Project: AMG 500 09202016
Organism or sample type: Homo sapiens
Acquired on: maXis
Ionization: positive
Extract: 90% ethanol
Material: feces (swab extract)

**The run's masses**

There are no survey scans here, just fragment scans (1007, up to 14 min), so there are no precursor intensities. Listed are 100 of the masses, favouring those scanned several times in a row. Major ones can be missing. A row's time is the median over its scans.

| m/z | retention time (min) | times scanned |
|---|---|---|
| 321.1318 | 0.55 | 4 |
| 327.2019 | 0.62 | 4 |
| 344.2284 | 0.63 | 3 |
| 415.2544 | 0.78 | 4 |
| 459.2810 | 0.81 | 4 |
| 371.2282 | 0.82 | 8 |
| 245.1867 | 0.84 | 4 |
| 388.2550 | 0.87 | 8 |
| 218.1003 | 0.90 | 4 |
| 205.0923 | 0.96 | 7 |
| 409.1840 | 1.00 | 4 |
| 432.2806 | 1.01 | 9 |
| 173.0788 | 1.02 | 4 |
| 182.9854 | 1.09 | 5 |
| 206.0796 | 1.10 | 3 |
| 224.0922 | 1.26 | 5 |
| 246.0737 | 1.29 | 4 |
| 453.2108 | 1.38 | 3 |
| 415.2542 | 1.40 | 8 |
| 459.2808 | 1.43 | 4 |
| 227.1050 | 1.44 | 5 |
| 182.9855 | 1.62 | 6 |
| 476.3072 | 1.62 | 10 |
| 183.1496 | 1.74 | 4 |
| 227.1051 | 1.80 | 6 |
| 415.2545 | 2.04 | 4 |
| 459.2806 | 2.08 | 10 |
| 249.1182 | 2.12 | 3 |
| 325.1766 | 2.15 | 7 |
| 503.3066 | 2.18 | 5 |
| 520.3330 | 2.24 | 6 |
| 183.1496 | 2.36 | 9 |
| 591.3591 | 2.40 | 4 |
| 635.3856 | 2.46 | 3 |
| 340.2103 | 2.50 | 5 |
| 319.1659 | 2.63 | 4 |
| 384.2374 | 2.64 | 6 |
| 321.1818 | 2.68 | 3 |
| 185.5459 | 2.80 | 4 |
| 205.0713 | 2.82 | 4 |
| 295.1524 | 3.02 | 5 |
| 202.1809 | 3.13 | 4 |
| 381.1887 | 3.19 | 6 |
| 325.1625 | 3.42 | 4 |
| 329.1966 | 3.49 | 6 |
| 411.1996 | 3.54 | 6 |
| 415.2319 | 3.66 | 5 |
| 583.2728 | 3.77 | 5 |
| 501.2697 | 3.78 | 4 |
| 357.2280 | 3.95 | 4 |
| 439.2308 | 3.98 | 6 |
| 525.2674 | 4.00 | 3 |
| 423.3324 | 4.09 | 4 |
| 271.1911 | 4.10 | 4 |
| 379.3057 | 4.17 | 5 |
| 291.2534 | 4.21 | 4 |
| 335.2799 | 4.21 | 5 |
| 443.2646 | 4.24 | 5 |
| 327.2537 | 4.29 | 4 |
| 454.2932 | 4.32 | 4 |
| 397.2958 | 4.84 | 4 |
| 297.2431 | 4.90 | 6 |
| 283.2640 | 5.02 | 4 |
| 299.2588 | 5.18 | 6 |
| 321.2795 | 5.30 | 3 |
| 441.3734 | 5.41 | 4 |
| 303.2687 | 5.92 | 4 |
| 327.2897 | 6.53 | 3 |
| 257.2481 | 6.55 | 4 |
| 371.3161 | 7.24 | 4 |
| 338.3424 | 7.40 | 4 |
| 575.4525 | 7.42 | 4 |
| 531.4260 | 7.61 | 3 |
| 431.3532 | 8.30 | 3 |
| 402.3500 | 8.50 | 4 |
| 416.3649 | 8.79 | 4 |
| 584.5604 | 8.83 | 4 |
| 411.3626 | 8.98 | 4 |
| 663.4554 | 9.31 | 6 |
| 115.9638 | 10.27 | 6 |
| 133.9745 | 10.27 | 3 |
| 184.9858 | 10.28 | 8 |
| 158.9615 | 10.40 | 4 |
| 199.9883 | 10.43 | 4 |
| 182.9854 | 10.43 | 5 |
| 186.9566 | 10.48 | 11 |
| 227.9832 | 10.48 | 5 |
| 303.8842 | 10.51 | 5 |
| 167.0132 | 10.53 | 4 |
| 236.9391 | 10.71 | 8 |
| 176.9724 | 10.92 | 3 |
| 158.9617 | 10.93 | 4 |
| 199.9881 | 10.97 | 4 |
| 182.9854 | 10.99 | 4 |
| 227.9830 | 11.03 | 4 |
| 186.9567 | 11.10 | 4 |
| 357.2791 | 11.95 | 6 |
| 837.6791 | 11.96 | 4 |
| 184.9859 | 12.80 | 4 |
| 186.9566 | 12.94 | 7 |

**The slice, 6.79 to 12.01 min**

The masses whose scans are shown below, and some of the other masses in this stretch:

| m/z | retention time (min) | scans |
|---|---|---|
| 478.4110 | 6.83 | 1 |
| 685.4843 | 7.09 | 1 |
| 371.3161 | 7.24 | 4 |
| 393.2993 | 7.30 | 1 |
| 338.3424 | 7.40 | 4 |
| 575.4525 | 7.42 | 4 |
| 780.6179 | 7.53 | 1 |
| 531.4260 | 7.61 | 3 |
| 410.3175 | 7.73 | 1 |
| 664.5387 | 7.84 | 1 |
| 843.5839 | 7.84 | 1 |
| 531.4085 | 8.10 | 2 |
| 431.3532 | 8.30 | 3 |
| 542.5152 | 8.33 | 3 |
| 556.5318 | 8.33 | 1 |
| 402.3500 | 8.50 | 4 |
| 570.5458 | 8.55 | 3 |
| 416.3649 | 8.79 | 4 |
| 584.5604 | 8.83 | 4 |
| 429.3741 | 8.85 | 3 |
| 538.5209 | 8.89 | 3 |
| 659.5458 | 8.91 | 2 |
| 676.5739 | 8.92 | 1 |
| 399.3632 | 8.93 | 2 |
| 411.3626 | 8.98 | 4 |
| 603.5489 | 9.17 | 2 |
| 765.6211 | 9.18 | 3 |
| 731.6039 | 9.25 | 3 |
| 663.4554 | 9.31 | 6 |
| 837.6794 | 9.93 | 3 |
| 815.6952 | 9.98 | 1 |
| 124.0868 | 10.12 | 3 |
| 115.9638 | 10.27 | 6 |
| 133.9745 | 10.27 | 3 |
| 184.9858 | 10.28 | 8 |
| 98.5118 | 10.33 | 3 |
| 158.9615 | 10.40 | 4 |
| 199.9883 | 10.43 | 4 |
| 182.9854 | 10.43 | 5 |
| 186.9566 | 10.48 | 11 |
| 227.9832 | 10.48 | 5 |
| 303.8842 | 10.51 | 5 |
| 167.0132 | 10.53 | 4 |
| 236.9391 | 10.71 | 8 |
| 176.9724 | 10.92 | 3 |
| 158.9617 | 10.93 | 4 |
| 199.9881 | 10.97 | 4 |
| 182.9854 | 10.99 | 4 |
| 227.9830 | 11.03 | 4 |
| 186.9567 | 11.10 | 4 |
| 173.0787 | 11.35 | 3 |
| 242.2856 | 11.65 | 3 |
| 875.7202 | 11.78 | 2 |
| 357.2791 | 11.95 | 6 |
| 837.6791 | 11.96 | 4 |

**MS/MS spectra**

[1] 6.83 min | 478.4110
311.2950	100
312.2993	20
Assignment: The ion is C26H56NO6+. Much of the strong signal is not assigned to this ion.

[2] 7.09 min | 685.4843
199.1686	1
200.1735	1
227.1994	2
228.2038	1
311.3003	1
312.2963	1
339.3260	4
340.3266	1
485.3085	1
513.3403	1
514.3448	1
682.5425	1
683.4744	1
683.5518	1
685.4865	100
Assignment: [M+Na]+ of C36H70O10; a weak lead is CCCCCCCCCCCC(=O)OCCOCCOCCOCCOCCOCCOCCOC(=O)CCCCCCCCC or something close to it. Estimated probability 0.62.
Peak assignments: 199.1686: C12H23O2+ | 227.1994: C14H27O2+ | 339.3260: C22H43O2+ | 485.3085: C24H46NaO8+ | 513.3403: C26H50NaO8+ | 685.4865: precursor

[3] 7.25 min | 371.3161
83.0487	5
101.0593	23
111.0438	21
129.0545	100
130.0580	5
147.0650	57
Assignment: [M+H]+ of Di(2-ethylhexyl) adipate (C22H42O4); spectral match. CCCCC(CC)COC(=O)CCCCC(=O)OCC(CC)CCCC.
Peak assignments: 101.0593: C5H9O2+ | 111.0438: C6H7O2+ | 129.0545: C6H9O3+ | 147.0650: C6H11O4+

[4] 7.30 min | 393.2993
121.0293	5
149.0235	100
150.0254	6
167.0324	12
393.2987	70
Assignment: Appears at about the same time as scan 3, and the two masses fit one molecule, C22H42O4, as [M+H]+ there and [M+Na]+ here. Without that clue: Ion C24H41O4+, likely [M+H]+ of C24H40O4; structure open. This scan alone may not settle the call. Estimated probability 0.71.
Peak assignments: 149.0235: C8H5O3+ | 393.2987: precursor

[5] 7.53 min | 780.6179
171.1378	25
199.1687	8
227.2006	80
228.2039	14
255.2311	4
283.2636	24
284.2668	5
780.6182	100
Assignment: Tentative composition C42H86NO11+. Estimated probability 0.57.
Ranked candidates for C42H82O11 [M+NH4]+: CCCCCCCCCCCCCC(=O)OCCOCCOCCOCCOCCOCCOCCOCCOC(=O)CCCCCCCCCCC (in silico), p=0.14 | not listed, p=0.86
Peak assignments: 171.1378: C10H19O2+ | 199.1687: C12H23O2+ | 227.2006: C14H27O2+ | 255.2311: C16H31O2+ | 283.2636: C18H35O2+ | 780.6182: precursor

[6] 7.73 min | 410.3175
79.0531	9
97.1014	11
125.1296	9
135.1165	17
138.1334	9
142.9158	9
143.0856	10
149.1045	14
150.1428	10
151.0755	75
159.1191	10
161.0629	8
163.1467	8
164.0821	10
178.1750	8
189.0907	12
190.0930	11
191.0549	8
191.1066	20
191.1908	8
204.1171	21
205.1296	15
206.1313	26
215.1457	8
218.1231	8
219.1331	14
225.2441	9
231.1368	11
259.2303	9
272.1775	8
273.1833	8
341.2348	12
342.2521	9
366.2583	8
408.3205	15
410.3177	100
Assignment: Low-mass fragments fit 143.0856 C11H11+, 135.1165 C10H15+, 97.1014 C7H13+.

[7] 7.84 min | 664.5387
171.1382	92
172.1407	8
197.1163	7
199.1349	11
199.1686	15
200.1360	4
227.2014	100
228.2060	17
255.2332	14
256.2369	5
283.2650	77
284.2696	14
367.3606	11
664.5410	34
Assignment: [M+NH4]+ of C36H70O9; a weak lead is CCCCCCCCCCCCCCCC(=O)OCCOCCOCCOCCOCCOCCOC(=O)CCCCCCC or something close to it. Estimated probability 0.52.
Ranked candidates for C36H70O9 [M+NH4]+: CCCCCCCCCCCCCCCC(=O)OCCOCCOCCOCCOCCOCCOC(=O)CCCCCCC, p=0.29 | CCCCCCCCCCCC(=O)OCCOCCOCCOCCOCCOCCOC(=O)CCCCCCCCCCC, p=0.28 | CCCCCCCCCCCCCC(=O)OCCOCCOCCOCCOCCOCCOC(=O)CCCCCCCCC (in silico), p=0.04 | not listed, p=0.39
Peak assignments: 171.1382: C10H19O2+ | 197.1163: C11H17O3+ | 199.1349: C14H17N+• | 199.1686: C12H23O2+ | 227.2014: C14H27O2+ | 664.5410: precursor

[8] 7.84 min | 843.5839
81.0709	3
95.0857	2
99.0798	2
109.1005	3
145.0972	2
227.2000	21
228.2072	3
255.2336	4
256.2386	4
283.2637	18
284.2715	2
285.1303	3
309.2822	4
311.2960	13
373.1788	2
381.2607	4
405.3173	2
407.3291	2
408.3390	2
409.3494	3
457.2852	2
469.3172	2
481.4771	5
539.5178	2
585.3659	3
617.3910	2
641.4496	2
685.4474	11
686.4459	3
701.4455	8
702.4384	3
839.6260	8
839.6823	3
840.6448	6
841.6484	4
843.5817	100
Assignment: Low-mass fragments fit 109.1005 C8H13+, 95.0857 C7H11+.

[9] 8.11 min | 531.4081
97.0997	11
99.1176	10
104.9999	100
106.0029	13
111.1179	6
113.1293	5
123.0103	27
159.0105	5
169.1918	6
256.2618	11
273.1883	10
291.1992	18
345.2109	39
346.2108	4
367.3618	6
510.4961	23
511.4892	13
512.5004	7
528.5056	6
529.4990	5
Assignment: Likely CCCCCCCCCCCCOC(=O)CCSCCC(=O)OCCCCCCC(O)CCCCC or a close isomer (C30H58O5S, [M+H]+). Estimated probability 0.83.
Peak assignments: 99.1176: C7H15+ | 104.9999: C3H5O2S+ | 123.0103: C3H7O3S+ | 159.0105: C6H7O3S+ | 273.1883: C15H29O2S+ | 291.1992: C15H31O3S+ | 345.2109: C18H33O4S+

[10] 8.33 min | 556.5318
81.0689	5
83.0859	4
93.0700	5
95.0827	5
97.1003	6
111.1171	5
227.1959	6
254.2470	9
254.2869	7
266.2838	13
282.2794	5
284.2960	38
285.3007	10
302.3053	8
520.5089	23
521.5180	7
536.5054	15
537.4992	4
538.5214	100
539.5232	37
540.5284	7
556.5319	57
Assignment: Likely the lipid Cer 34:0;O3 (C34H69NO4, [M+H]+). Estimated probability 0.84.
Peak assignments: 81.0689: C6H9+ | 83.0859: C6H11+ | 93.0700: C7H9+ | 97.1003: C7H13+ | 111.1171: C8H15+ | 254.2470: C16H32NO+ | 266.2838: C18H36N+ | 282.2794: C18H36NO+ | 284.2960: C18H38NO+ | 302.3053: C18H40NO2+ | 520.5089: C34H66NO2+ (2 H2O lost) | 538.5214: C34H68NO3+ (H2O lost) | 556.5319: precursor

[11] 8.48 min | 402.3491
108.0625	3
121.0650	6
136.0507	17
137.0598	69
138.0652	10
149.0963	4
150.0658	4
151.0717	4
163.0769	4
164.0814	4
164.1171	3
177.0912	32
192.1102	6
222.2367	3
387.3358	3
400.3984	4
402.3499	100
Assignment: Low-mass fragments fit 149.0963 C10H13O+, 121.0650 C8H9O+. Tentative formulas, best first: C23H49NO2P+, score 0.13.

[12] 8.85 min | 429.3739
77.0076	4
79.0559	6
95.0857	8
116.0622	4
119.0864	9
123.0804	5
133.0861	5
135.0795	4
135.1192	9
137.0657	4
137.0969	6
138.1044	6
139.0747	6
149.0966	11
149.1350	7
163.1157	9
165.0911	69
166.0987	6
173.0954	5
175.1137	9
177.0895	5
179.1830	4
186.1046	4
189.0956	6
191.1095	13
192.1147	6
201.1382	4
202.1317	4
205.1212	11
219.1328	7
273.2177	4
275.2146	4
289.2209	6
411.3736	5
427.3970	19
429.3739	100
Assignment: Tentative composition C29H49O2+. Estimated probability 0.89.
Peak assignments: 95.0857: C7H11+ | 123.0804: C8H11O+ | 135.0795: C9H11O+ | 137.0969: C9H13O+ | 139.0747: C8H11O2+ | 149.0966: C10H13O+ | 165.0911: C10H13O2+ | 173.0954: C12H13O+ | 177.0895: C11H13O2+ | 205.1212: C13H17O2+ | 429.3739: precursor

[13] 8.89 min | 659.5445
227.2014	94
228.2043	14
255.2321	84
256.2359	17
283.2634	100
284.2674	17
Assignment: Tentative composition C38H75O8+. This ion alone may not settle the call. Estimated probability 0.90.
Peak assignments: 227.2014: C14H27O2+ | 255.2321: C16H31O2+ | 283.2634: C18H35O2+

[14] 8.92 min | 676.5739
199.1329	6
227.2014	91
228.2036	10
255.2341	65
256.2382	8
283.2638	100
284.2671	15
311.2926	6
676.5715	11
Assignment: Likely CCCCCCCCCCCCCCCC(=O)OCCOCCOCCOCCOCCOC(=O)CCCCCCCCCCC or a close isomer (C38H74O8, [M+NH4]+). Estimated probability 0.71.
Peak assignments: 199.1329: C11H19O3+ | 227.2014: C14H27O2+ | 283.2638: C18H35O2+ | 311.2926: C20H39O2+ | 676.5715: precursor

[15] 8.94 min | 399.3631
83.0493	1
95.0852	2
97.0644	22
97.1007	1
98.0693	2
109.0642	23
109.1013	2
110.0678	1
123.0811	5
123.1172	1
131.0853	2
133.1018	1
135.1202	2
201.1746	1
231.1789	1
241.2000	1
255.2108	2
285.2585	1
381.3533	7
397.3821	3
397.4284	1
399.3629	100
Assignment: Tentatively campest-4-en-3-one, CC(C)C(C)CCC(C)C1CCC2C3CCC4=CC(=O)CCC4(C)C3CCC12C (C28H46O, [M+H]+). Estimated probability 0.67. Likely class: Steroids and steroid derivatives.
Ranked candidates for C28H46O [M+H]+: campest-4-en-3-one, CC(C)C(C)CCC(C)C1CCC2C3CCC4=CC(=O)CCC4(C)C3CCC12C, p=0.67 | CCC(C)CCCC(C)C1CCC2C3CCC4=CC(=O)CCC4(C)C3CCC12C, p=0.03 | not listed, p=0.30
Peak assignments: 83.0493: C5H7O+ | 95.0852: C7H11+ | 97.0644: C6H9O+ | 97.1007: C7H13+ | 109.0642: C7H9O+ | 109.1013: C8H13+ | 123.0811: C8H11O+ | 123.1172: C9H15+ | 131.0853: C10H11+ | 133.1018: C10H13+ | 255.2108: C19H27+ | 285.2585: C21H33+ | 381.3533: C28H45+ (H2O lost) | 399.3629: precursor

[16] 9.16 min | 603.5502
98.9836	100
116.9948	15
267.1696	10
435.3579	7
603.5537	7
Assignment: Ion C36H76O4P+, likely [M+H]+ of C36H75O4P; structure open. This scan alone may not settle the call. Estimated probability 0.77.
Peak assignments: 98.9836: H4O4P+ | 435.3579: C24H52O4P+

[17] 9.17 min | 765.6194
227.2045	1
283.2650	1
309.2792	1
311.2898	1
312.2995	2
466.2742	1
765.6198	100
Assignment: Tentative composition C44H86NaO8+. This ion alone may not settle the call.

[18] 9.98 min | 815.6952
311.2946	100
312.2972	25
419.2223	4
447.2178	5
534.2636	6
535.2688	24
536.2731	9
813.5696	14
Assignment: Tentative composition C48H95O9+. This ion alone may not settle the call. Estimated probability 0.57.
Peak assignments: 311.2946: C20H39O2+

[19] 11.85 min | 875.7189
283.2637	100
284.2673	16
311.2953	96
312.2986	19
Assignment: [M+H]+ of C50H98O11; a weak lead is CCCCCCCCCCCCCCCCCC(=O)OCCOCCOCCOCCOCCOCCOCCOCCOC(=O)CCCCCCCCCCCCCCC or something close to it. Estimated probability 0.51.
Ranked candidates for C50H98O11 [M+H]+: CCCCCCCCCCCCCCCCCC(=O)OCCOCCOCCOCCOCCOCCOCCOCCOC(=O)CCCCCCCCCCCCCCC, p=0.40 | not listed, p=0.60
Peak assignments: 283.2637: C18H35O2+ | 311.2953: C20H39O2+

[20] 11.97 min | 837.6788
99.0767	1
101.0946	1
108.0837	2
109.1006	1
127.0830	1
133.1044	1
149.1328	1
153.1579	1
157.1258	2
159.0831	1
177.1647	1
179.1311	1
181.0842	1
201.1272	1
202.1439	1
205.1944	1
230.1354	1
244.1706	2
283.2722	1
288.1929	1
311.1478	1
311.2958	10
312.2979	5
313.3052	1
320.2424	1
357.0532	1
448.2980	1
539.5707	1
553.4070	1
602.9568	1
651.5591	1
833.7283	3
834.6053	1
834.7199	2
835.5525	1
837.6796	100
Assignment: Low-mass fragments fit 149.1328 C11H17+, 109.1006 C8H13+.

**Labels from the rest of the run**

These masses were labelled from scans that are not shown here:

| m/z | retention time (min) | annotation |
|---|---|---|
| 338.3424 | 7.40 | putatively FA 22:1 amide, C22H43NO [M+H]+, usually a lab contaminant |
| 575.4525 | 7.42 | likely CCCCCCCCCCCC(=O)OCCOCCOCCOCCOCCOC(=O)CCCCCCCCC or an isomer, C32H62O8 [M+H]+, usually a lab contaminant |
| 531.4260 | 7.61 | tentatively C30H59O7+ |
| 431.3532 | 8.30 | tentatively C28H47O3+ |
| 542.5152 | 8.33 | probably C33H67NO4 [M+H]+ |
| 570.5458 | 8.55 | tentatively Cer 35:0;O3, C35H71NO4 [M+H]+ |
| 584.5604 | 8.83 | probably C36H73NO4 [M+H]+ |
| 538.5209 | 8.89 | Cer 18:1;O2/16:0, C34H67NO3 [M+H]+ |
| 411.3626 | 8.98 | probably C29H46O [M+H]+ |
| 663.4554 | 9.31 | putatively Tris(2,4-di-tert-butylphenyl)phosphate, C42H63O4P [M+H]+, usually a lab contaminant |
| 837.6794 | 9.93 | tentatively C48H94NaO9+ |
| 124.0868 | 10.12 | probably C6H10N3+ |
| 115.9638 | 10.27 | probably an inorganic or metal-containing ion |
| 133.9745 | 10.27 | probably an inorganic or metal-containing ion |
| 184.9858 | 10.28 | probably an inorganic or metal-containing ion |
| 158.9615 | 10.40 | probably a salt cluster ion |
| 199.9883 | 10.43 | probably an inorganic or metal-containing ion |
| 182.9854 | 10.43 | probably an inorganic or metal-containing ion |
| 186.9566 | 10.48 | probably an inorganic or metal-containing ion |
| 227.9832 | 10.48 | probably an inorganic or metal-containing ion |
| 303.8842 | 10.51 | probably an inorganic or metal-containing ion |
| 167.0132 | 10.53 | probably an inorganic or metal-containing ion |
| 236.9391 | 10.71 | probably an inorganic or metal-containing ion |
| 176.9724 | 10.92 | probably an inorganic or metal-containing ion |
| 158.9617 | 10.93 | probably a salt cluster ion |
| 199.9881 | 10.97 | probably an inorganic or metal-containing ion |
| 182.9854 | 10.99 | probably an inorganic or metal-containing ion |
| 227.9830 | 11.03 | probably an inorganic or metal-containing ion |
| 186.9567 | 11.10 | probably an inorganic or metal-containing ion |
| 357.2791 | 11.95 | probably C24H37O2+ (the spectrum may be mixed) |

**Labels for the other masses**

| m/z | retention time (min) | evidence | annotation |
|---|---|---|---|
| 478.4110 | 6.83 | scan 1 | probably C26H56NO6+ (the spectrum may be mixed) |
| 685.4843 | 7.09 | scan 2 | tentatively CCCCCCCCCCCC(=O)OCCOCCOCCOCCOCCOCCOCCOC(=O)CCCCCCCCC or an isomer, C36H70O10 [M+Na]+, usually a lab contaminant |
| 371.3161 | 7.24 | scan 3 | putatively Di(2-ethylhexyl) adipate, C22H42O4 [M+H]+, usually a lab contaminant |
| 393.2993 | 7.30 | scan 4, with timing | probably C24H40O4 [M+H]+, though it may just be [M+Na]+ of the molecule that gives 371.3161 (putatively Di(2-ethylhexyl) adipate), usually a lab contaminant |
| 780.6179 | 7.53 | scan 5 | tentatively C42H86NO11+ |
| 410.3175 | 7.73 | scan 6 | unassigned |
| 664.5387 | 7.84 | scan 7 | tentatively CCCCCCCCCCCCCCCC(=O)OCCOCCOCCOCCOCCOCCOC(=O)CCCCCCC or an isomer, C36H70O9 [M+NH4]+, usually a lab contaminant |
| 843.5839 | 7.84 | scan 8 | unassigned |
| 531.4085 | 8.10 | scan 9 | likely CCCCCCCCCCCCOC(=O)CCSCCC(=O)OCCCCCCC(O)CCCCC or an isomer, C30H58O5S [M+H]+, usually a lab contaminant |
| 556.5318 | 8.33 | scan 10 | likely Cer 34:0;O3, C34H69NO4 [M+H]+ |
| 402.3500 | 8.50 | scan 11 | unassigned |
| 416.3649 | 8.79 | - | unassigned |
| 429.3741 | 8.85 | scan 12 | tentatively C29H49O2+ |
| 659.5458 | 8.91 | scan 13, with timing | probably [M+H]+ of the molecule that gives 676.5739 (C38H74O8), usually a lab contaminant |
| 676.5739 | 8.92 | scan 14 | likely CCCCCCCCCCCCCCCC(=O)OCCOCCOCCOCCOCCOC(=O)CCCCCCCCCCC or an isomer, C38H74O8 [M+NH4]+, usually a lab contaminant |
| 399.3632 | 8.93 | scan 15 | tentatively campest-4-en-3-one, C28H46O [M+H]+ |
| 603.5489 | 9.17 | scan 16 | probably C36H75O4P [M+H]+ |
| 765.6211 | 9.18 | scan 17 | tentatively C44H86NaO8+ |
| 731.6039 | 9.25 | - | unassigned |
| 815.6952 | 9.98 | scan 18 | tentatively C48H95O9+ |
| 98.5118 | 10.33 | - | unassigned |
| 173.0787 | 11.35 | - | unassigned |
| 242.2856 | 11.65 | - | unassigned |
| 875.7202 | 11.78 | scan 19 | tentatively CCCCCCCCCCCCCCCCCC(=O)OCCOCCOCCOCCOCCOCCOCCOCCOC(=O)CCCCCCCCCCCCCCC or an isomer, C50H98O11 [M+H]+, usually a lab contaminant |
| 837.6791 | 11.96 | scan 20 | unassigned |

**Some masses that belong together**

- At 8.92 min, 2 masses probably come from one molecule, likely CCCCCCCCCCCCCCCC(=O)OCCOCCOCCOCCOCCOC(=O)CCCCCCCCCCC or an isomer (C38H74O8), usually a lab contaminant: 676.5739 [M+NH4]+ and 659.5458 [M+H]+.